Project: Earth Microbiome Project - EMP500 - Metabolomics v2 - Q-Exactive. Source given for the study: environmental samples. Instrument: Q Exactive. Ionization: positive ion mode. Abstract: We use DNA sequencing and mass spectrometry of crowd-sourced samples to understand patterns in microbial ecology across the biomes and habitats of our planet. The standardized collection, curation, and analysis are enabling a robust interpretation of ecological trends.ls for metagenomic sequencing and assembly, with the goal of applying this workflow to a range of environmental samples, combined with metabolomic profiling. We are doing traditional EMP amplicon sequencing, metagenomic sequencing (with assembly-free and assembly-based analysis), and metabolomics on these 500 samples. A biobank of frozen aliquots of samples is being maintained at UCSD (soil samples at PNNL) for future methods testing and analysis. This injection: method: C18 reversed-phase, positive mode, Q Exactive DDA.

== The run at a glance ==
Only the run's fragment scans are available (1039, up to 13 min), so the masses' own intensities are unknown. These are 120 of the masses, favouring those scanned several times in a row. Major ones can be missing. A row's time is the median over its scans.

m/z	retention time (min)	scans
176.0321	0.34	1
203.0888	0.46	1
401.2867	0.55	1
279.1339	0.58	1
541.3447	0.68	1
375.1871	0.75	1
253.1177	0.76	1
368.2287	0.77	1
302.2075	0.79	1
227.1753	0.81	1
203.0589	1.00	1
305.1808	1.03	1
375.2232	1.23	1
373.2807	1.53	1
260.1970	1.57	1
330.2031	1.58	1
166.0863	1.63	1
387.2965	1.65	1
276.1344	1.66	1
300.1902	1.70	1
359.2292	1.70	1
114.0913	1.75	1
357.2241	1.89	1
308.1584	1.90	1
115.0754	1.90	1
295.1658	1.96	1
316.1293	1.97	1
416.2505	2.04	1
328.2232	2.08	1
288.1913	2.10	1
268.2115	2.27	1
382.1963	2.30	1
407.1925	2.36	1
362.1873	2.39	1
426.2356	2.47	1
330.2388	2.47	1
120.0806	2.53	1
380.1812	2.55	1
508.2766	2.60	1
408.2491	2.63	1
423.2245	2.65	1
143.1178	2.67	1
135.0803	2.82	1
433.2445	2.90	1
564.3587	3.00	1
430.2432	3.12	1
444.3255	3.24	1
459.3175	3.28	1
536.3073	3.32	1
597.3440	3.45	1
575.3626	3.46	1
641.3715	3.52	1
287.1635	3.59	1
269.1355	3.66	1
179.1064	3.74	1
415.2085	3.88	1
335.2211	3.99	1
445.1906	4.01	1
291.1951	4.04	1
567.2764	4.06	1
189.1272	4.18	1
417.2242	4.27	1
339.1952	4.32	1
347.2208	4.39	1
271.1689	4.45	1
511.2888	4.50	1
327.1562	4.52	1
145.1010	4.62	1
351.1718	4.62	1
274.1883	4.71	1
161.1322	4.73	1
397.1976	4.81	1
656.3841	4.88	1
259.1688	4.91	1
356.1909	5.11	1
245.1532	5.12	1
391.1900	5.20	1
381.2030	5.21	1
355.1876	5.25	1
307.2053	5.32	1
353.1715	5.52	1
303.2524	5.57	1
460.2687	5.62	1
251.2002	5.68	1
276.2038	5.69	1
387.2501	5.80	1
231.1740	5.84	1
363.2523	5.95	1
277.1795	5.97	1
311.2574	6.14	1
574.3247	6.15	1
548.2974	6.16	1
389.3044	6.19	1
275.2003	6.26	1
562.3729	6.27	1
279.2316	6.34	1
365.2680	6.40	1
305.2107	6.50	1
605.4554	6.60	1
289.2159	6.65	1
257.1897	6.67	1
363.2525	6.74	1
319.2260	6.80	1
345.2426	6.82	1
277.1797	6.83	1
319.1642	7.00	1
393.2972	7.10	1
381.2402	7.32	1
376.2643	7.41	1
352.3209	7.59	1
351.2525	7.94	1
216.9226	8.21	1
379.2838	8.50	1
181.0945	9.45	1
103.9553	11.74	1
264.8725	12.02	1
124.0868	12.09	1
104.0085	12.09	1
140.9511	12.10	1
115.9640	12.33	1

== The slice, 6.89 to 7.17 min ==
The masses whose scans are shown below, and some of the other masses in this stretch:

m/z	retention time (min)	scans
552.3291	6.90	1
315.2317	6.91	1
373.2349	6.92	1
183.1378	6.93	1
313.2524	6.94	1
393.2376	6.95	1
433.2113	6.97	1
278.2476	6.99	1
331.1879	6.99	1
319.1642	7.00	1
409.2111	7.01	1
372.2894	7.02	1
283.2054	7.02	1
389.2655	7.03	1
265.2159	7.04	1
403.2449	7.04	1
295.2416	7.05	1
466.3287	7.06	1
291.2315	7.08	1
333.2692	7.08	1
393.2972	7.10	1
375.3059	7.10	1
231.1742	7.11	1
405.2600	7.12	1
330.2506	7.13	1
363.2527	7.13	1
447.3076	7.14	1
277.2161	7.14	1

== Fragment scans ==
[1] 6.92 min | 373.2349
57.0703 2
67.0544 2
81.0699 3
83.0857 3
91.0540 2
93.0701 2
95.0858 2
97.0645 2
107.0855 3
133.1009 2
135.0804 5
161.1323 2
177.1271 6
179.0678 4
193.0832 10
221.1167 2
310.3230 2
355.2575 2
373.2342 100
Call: Best ion formula, uncertain: C21H34NaO4+. (p = 0.76).
Assigned peaks: 57.0703 C4H9+; 67.0544 C5H7+; 81.0699 C6H9+; 83.0857 C6H11+; 91.0540 C7H7+; 93.0701 C7H9+; 95.0858 C7H11+; 97.0645 C6H9O+; 107.0855 C8H11+; 133.1009 C10H13+; 135.0804 C9H11O+; 161.1323 C12H17+; 177.1271 C12H17O+ loss of C9H17NaO3; 179.0678 C8H12NaO3+ loss of C13H22O; 193.0832 C9H14NaO3+ loss of C12H20O; 221.1167 C13H17O3+ loss of C8H17NaO; 373.2342 C21H34NaO4+ (precursor)

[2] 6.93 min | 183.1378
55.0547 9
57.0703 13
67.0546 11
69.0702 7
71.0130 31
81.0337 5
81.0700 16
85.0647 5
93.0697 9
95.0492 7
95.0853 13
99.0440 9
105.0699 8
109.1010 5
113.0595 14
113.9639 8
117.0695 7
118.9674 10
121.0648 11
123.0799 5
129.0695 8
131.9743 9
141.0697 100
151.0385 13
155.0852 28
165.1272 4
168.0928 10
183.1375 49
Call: Composition C11H19O2+; not identified further.

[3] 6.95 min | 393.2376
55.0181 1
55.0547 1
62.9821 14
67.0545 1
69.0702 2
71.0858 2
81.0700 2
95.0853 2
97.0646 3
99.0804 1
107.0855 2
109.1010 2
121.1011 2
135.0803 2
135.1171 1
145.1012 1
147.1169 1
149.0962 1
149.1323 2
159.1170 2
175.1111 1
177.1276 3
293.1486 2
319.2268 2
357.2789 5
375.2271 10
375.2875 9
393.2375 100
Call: Mass differences fit H2O to 375.2271. By mass alone: 159.1170 C12H15+, 149.1323 C11H17+, 149.0962 C10H13O+, 147.1169 C11H15+, 145.1012 C11H13+, 135.1171 C10H15+, 135.0803 C9H11O+, 121.1011 C9H13+, 109.1010 C8H13+, 107.0855 C8H11+, 99.0804 C6H11O+, 97.0646 C6H9O+, 95.0853 C7H11+, 81.0700 C6H9+, 71.0858 C5H11+, 69.0702 C5H9+, 67.0545 C5H7+, 55.0547 C4H7+, 55.0181 C3H3O+.

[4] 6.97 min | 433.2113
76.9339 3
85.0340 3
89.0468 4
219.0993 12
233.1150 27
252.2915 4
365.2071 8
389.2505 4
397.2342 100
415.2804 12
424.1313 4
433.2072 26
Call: Ion C23H35ClNaO4+, likely [M+Na]+ of C23H35ClO4; structure open. A better scan would help confirm this. (p = 0.72).
Assigned peaks: 219.0993 C11H16NaO3+; 233.1150 C12H18NaO3+; 397.2342 C23H34NaO4+ loss of HCl; 433.2072 C23H35ClNaO4+ (precursor)

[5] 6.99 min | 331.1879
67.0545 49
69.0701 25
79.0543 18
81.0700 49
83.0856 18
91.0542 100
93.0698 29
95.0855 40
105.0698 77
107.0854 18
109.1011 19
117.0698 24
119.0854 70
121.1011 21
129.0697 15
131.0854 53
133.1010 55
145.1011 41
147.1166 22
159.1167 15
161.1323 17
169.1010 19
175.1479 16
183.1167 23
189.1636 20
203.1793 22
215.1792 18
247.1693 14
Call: Ion C18H28NaO4+, likely [M+Na]+ of C18H28O4; structure open. (p = 0.88).
Assigned peaks: 67.0545 C5H7+; 69.0701 C5H9+; 79.0543 C6H7+; 81.0700 C6H9+; 83.0856 C6H11+; 91.0542 C7H7+; 93.0698 C7H9+; 95.0855 C7H11+; 105.0698 C8H9+; 107.0854 C8H11+; 109.1011 C8H13+; 117.0698 C9H9+; 119.0854 C9H11+; 121.1011 C9H13+; 129.0697 C10H9+; 131.0854 C10H11+; 133.1010 C10H13+ loss of C8H15NaO4; 145.1011 C11H13+ loss of C7H15NaO4; 147.1166 C11H15+ loss of C7H13NaO4; 159.1167 C12H15+ loss of C6H13NaO4; 161.1323 C12H17+ loss of C6H11NaO4; 169.1010 C13H13+; 175.1479 C13H19+ loss of C5H9NaO4; 189.1636 C14H21+ loss of C4H7NaO4; 203.1793 C15H23+ loss of C3H5NaO4; 215.1792 C16H23+ loss of C2H5NaO4; 247.1693 C16H23O2+ loss of C2H5NaO2

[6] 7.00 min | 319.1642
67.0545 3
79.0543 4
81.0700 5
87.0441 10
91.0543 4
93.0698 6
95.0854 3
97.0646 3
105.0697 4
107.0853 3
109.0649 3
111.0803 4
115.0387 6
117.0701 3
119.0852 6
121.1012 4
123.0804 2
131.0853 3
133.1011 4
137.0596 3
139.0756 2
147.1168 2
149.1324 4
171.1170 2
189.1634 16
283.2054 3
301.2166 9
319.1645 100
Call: By mass alone: 171.1170 C13H15+, 149.1324 C11H17+, 147.1168 C11H15+, 139.0756 C8H11O2+, 137.0596 C8H9O2+, 133.1011 C10H13+, 131.0853 C10H11+, 123.0804 C8H11O+, 121.1012 C9H13+, 119.0852 C9H11+, 117.0701 C9H9+, 115.0387 C5H7O3+, 111.0803 C7H11O+, 109.0649 C7H9O+, 107.0853 C8H11+, 105.0697 C8H9+, 97.0646 C6H9O+, 95.0854 C7H11+, 93.0698 C7H9+, 91.0543 C7H7+, 87.0441 C4H7O2+, 81.0700 C6H9+, 79.0543 C6H7+, 67.0545 C5H7+. Possible markers: 91.0543 (benzyl or tropylium).

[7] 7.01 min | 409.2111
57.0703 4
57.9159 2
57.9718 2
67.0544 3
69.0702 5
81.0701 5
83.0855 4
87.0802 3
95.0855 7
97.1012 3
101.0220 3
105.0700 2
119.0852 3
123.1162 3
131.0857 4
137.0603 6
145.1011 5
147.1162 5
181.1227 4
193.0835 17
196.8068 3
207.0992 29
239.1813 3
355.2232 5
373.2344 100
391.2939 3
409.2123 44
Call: Ion C21H35ClNaO4+, likely [M+Na]+ of C21H35ClO4; structure open. (p = 0.92).
Assigned peaks: 69.0702 C5H9+; 81.0701 C6H9+; 95.0855 C7H11+; 137.0603 C8H9O2+; 145.1011 C11H13+; 147.1162 C11H15+; 181.1227 C11H17O2+; 193.0835 C9H14NaO3+; 207.0992 C10H16NaO3+; 373.2344 C21H34NaO4+ loss of HCl; 409.2123 C21H35ClNaO4+ (precursor)
Possible structures for C21H35ClO4 [M+Na]+ (probability): 6% O=C(O)CCCCCCC1C(Cl)CC(O)C1C=CC(O)C1CCCCC1; 5% CCCCC(C)C(O)C=CC1C(O)CC(Cl)C1CCCCC=CC(=O)O; 5% COC(=O)C1C(C)(O)CCC2C(C)(CCC=C(C)C)C(Cl)CC(O)C12C (in silico); 4% CCCCCC(C)(O)C=CC1C(O)CC(Cl)C1CC=CCCCC(=O)O; 80% something else

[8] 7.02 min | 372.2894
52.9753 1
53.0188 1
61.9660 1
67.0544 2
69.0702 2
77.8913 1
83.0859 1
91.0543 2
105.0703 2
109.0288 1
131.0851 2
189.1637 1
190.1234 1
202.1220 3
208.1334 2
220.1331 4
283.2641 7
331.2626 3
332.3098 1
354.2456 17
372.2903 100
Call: Best ion formula, uncertain: C24H38NO2+. A better scan would help confirm this.

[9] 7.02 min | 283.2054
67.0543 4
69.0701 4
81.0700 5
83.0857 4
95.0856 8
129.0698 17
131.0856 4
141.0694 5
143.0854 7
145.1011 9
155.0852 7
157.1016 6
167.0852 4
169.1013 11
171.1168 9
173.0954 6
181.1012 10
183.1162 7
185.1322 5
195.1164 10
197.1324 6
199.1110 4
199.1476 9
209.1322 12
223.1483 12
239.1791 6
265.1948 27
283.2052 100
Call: Composition C20H27O+; not identified further. (p = 0.99).
Assigned peaks: 67.0543 C5H7+; 69.0701 C5H9+; 81.0700 C6H9+; 83.0857 C6H11+; 95.0856 C7H11+ loss of C13H16O; 129.0698 C10H9+ loss of C10H18O; 131.0856 C10H11+ loss of C10H16O; 141.0694 C11H9+ loss of C9H18O; 143.0854 C11H11+ loss of C9H16O; 145.1011 C11H13+ loss of C9H14O; 155.0852 C12H11+ loss of C8H16O; 157.1016 C12H13+ loss of C8H14O; 167.0852 C13H11+ loss of C7H16O; 169.1013 C13H13+ loss of C7H14O; 171.1168 C13H15+ loss of C7H12O; 173.0954 C12H13O+ loss of C8H14; 181.1012 C14H13+ loss of C6H14O; 183.1162 C14H15+ loss of C6H12O; 185.1322 C14H17+ loss of C6H10O; 195.1164 C15H15+ loss of C5H12O; 197.1324 C15H17+ loss of C5H10O; 199.1110 C14H15O+ loss of C6H12; 199.1476 C15H19+ loss of C5H8O; 209.1322 C16H17+ loss of C4H10O; 223.1483 C17H19+ loss of C3H8O; 239.1791 C18H23+ loss of C2H4O; 265.1948 C20H25+ loss of H2O; 283.2052 C20H27O+ (precursor)

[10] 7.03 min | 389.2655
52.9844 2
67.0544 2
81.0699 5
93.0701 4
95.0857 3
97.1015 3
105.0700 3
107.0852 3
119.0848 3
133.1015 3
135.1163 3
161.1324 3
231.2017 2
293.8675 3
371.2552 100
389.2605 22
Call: Ion C22H38NaO4+, likely [M+Na]+ of C22H38O4; structure open. (p = 0.97).
Assigned peaks: 81.0699 C6H9+; 371.2552 C22H36NaO3+ loss of H2O
Possible structures for C22H38O4 [M+Na]+ (probability): 22% C=CC(O)(CC=CC1C(O)CC(=O)C1CCCCCCCO)CCCC; 7% CCCCCC(O)C=CC1C(CCCCCCC(=O)O)=C(CC)CC1O; 6% 7-[2-(3-hydroxydec-1-enyl)-5-oxocyclopentyl]heptanoic acid, CCCCCCCC(O)C=CC1CCC(=O)C1CCCCCCC(=O)O; 4% CCCCC(C)(O)CC=CC1C(O)CC(=O)C1CCCCCCC(C)=O; 3% CCC1CC(C)(C(O)C=CC2C(O)CC(=O)C2CCCCCCCO)C1; 58% something else

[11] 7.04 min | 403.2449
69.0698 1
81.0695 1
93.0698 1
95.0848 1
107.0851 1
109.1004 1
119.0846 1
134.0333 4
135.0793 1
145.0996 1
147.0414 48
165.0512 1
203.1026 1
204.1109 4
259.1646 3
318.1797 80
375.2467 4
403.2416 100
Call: Formula candidates: C22H36NaO5+, score 0.11.

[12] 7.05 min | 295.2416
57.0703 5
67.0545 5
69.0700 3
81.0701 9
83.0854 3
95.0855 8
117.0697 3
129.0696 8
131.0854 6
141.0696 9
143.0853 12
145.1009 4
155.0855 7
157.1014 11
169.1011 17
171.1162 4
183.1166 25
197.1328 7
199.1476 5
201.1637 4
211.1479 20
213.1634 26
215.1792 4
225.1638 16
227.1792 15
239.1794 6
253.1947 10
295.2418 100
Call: Best ion formula, uncertain: C22H31+. (p = 0.88).
Assigned peaks: 57.0703 C4H9+; 67.0545 C5H7+; 69.0700 C5H9+; 81.0701 C6H9+; 83.0854 C6H11+; 95.0855 C7H11+; 117.0697 C9H9+ loss of C13H22; 129.0696 C10H9+ loss of C12H22; 131.0854 C10H11+ loss of C12H20; 141.0696 C11H9+ loss of C11H22; 143.0853 C11H11+ loss of C11H20; 145.1009 C11H13+ loss of C11H18; 155.0855 C12H11+ loss of C10H20; 157.1014 C12H13+ loss of C10H18; 169.1011 C13H13+ loss of C9H18; 171.1162 C13H15+ loss of C9H16; 183.1166 C14H15+ loss of C8H16; 197.1328 C15H17+ loss of C7H14; 199.1476 C15H19+ loss of C7H12; 201.1637 C15H21+ loss of C7H10; 211.1479 C16H19+ loss of C6H12; 213.1634 C16H21+ loss of C6H10; 215.1792 C16H23+ loss of C6H8; 225.1638 C17H21+ loss of C5H10; 227.1792 C17H23+ loss of C5H8; 239.1794 C18H23+ loss of C4H8; 253.1947 C19H25+ loss of C3H6; 295.2418 C22H31+ (precursor)

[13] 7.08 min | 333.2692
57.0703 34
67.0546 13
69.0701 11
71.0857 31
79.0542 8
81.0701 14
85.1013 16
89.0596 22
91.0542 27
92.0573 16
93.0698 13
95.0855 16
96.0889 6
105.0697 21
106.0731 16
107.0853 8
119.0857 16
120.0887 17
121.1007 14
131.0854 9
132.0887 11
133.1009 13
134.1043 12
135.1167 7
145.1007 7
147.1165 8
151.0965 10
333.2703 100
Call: By mass alone: 133.1009 C10H13+, 131.0854 C10H11+, 121.1007 C9H13+, 119.0857 C9H11+, 107.0853 C8H11+, 105.0697 C8H9+, 95.0855 C7H11+, 93.0698 C7H9+, 91.0542 C7H7+, 89.0596 C4H9O2+, 85.1013 C6H13+, 81.0701 C6H9+, 79.0542 C6H7+, 71.0857 C5H11+, 69.0701 C5H9+, 67.0546 C5H7+, 57.0703 C4H9+. Possible markers: 91.0542 (benzyl or tropylium), 89.0596 (polyethylene glycol unit).

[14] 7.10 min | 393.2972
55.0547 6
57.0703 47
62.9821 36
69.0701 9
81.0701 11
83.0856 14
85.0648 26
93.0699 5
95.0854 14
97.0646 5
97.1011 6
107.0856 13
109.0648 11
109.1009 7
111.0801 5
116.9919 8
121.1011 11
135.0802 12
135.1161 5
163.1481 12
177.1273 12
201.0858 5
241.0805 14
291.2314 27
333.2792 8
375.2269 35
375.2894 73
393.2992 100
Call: Best ion formula, uncertain: C22H42NaO4+. The call may need more than this one scan. (p = 0.64).
Assigned peaks: 55.0547 C4H7+; 57.0703 C4H9+; 69.0701 C5H9+; 81.0701 C6H9+; 83.0856 C6H11+; 85.0648 C5H9O+; 93.0699 C7H9+; 95.0854 C7H11+; 97.0646 C6H9O+; 97.1011 C7H13+; 107.0856 C8H11+; 109.0648 C7H9O+; 109.1009 C8H13+; 111.0801 C7H11O+; 121.1011 C9H13+; 135.0802 C9H11O+; 135.1161 C10H15+; 163.1481 C12H19+; 177.1273 C12H17O+; 291.2314 C19H31O2+; 333.2792 C22H37O2+; 393.2992 C22H42NaO4+ (precursor)
Possible structures for C22H42O4 [M+Na]+ (probability): 12% Dioctyl adipate, CCCCCCCCOC(=O)CCCCC(=O)OCCCCCCCC; 3% Di(2-ethylhexyl) adipate, CCCCC(CC)COC(=O)CCCCC(=O)OCC(CC)CCCC; 85% something else

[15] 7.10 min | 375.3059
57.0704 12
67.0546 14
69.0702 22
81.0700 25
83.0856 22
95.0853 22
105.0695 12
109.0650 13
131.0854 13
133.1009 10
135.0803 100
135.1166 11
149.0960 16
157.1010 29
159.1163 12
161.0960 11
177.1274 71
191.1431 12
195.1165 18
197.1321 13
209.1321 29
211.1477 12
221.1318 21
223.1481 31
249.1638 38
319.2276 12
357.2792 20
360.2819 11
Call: By mass alone: 159.1163 C12H15+, 157.1010 C12H13+, 149.0960 C10H13O+, 135.1166 C10H15+, 135.0803 C9H11O+, 133.1009 C10H13+, 131.0854 C10H11+, 109.0650 C7H9O+, 105.0695 C8H9+, 95.0853 C7H11+, 83.0856 C6H11+, 81.0700 C6H9+, 69.0702 C5H9+, 67.0546 C5H7+, 57.0704 C4H9+.

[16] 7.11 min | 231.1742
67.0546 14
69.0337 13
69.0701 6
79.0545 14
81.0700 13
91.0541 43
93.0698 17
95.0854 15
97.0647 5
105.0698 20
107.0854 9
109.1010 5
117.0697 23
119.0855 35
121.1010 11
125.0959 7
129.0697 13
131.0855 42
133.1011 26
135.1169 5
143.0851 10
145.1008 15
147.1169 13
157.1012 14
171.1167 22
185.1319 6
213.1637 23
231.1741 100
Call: Composition C16H23O+; not identified further. (p = 1.00).
Assigned peaks: 67.0546 C5H7+ loss of C11H16O; 69.0337 C4H5O+ loss of C12H18; 69.0701 C5H9+ loss of C11H14O; 79.0545 C6H7+ loss of C10H16O; 81.0700 C6H9+ loss of C10H14O; 91.0541 C7H7+ loss of C9H16O; 93.0698 C7H9+ loss of C9H14O; 95.0854 C7H11+ loss of C9H12O; 97.0647 C6H9O+ loss of C10H14; 105.0698 C8H9+ loss of C8H14O; 107.0854 C8H11+ loss of C8H12O; 109.1010 C8H13+ loss of C8H10O; 117.0697 C9H9+ loss of C7H14O; 119.0855 C9H11+ loss of C7H12O; 121.1010 C9H13+ loss of C7H10O; 125.0959 C8H13O+ loss of C8H10; 129.0697 C10H9+ loss of C6H14O; 131.0855 C10H11+ loss of C6H12O; 133.1011 C10H13+ loss of C6H10O; 135.1169 C10H15+ loss of C6H8O; 143.0851 C11H11+ loss of C5H12O; 145.1008 C11H13+ loss of C5H10O; 147.1169 C11H15+ loss of C5H8O; 157.1012 C12H13+ loss of C4H10O; 171.1167 C13H15+ loss of C3H8O; 185.1319 C14H17+ loss of C2H6O; 213.1637 C16H21+ loss of H2O; 231.1741 C16H23O+ (precursor)

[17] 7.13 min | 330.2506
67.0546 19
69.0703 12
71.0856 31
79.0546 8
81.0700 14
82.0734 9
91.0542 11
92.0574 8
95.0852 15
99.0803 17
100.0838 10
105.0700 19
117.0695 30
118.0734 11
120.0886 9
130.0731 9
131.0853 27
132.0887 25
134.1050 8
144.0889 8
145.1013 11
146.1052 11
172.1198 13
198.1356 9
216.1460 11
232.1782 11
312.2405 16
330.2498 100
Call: Composition C22H33O2+; not identified further. What was isolated is the M+1 isotope of that ion. (p = 0.97)

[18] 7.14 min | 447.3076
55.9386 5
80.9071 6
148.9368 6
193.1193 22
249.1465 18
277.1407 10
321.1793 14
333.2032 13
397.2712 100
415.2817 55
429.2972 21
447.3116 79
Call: Mass differences fit H2O to 429.2972, CH4O to 415.2817. Formula candidates: C25H44NaO5+, score 0.22.

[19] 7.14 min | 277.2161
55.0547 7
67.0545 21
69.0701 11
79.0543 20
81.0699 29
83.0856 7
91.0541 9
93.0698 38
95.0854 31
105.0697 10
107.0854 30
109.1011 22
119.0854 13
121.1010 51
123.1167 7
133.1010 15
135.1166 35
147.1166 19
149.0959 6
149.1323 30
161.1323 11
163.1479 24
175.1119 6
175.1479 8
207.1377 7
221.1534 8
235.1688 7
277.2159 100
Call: Composition C18H29O2+; not identified further. (p = 1.00).
Assigned peaks: 55.0547 C4H7+; 67.0545 C5H7+; 69.0701 C5H9+; 79.0543 C6H7+ loss of C12H22O2; 81.0699 C6H9+ loss of C12H20O2; 83.0856 C6H11+ loss of C12H18O2; 91.0541 C7H7+ loss of C11H22O2; 93.0698 C7H9+ loss of C11H20O2; 95.0854 C7H11+ loss of C11H18O2; 105.0697 C8H9+ loss of C10H20O2; 107.0854 C8H11+ loss of C10H18O2; 109.1011 C8H13+ loss of C10H16O2; 119.0854 C9H11+ loss of C9H18O2; 121.1010 C9H13+ loss of C9H16O2; 123.1167 C9H15+ loss of C9H14O2; 133.1010 C10H13+ loss of C8H16O2; 135.1166 C10H15+ loss of C8H14O2; 147.1166 C11H15+ loss of C7H14O2; 149.0959 C10H13O+ loss of C8H16O; 149.1323 C11H17+ loss of C7H12O2; 161.1323 C12H17+ loss of C6H12O2; 163.1479 C12H19+ loss of C6H10O2; 175.1119 C12H15O+ loss of C6H14O; 175.1479 C13H19+ loss of C5H10O2; 207.1377 C13H19O2+ loss of C5H10; 221.1534 C14H21O2+ loss of C4H8; 235.1688 C15H23O2+ loss of C3H6; 277.2159 C18H29O2+ (precursor)

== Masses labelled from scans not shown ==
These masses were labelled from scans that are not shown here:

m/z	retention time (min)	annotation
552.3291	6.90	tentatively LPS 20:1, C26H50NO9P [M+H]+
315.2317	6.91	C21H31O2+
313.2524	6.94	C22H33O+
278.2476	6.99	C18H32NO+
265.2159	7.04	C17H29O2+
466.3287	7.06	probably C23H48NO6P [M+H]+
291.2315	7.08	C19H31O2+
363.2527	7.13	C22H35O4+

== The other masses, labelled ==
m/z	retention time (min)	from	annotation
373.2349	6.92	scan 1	tentatively C21H34NaO4+
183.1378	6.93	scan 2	probably C11H19O2+
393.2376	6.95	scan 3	unlabelled
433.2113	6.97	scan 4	probably C23H35ClO4 [M+Na]+
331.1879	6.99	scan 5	probably C18H28O4 [M+Na]+
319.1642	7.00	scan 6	unlabelled
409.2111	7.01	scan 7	probably C21H35ClO4 [M+Na]+
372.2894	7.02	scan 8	tentatively C24H38NO2+
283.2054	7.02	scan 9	C20H27O+
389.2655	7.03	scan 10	probably C22H38O4 [M+Na]+
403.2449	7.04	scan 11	unlabelled
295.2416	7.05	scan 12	tentatively C22H31+
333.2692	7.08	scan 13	unlabelled
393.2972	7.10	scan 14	tentatively C22H42NaO4+
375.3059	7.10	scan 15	unlabelled
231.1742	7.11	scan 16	C16H23O+
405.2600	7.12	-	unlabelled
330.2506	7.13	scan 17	perhaps an isotope peak of C22H33O2+
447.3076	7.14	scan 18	unlabelled
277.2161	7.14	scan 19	C18H29O2+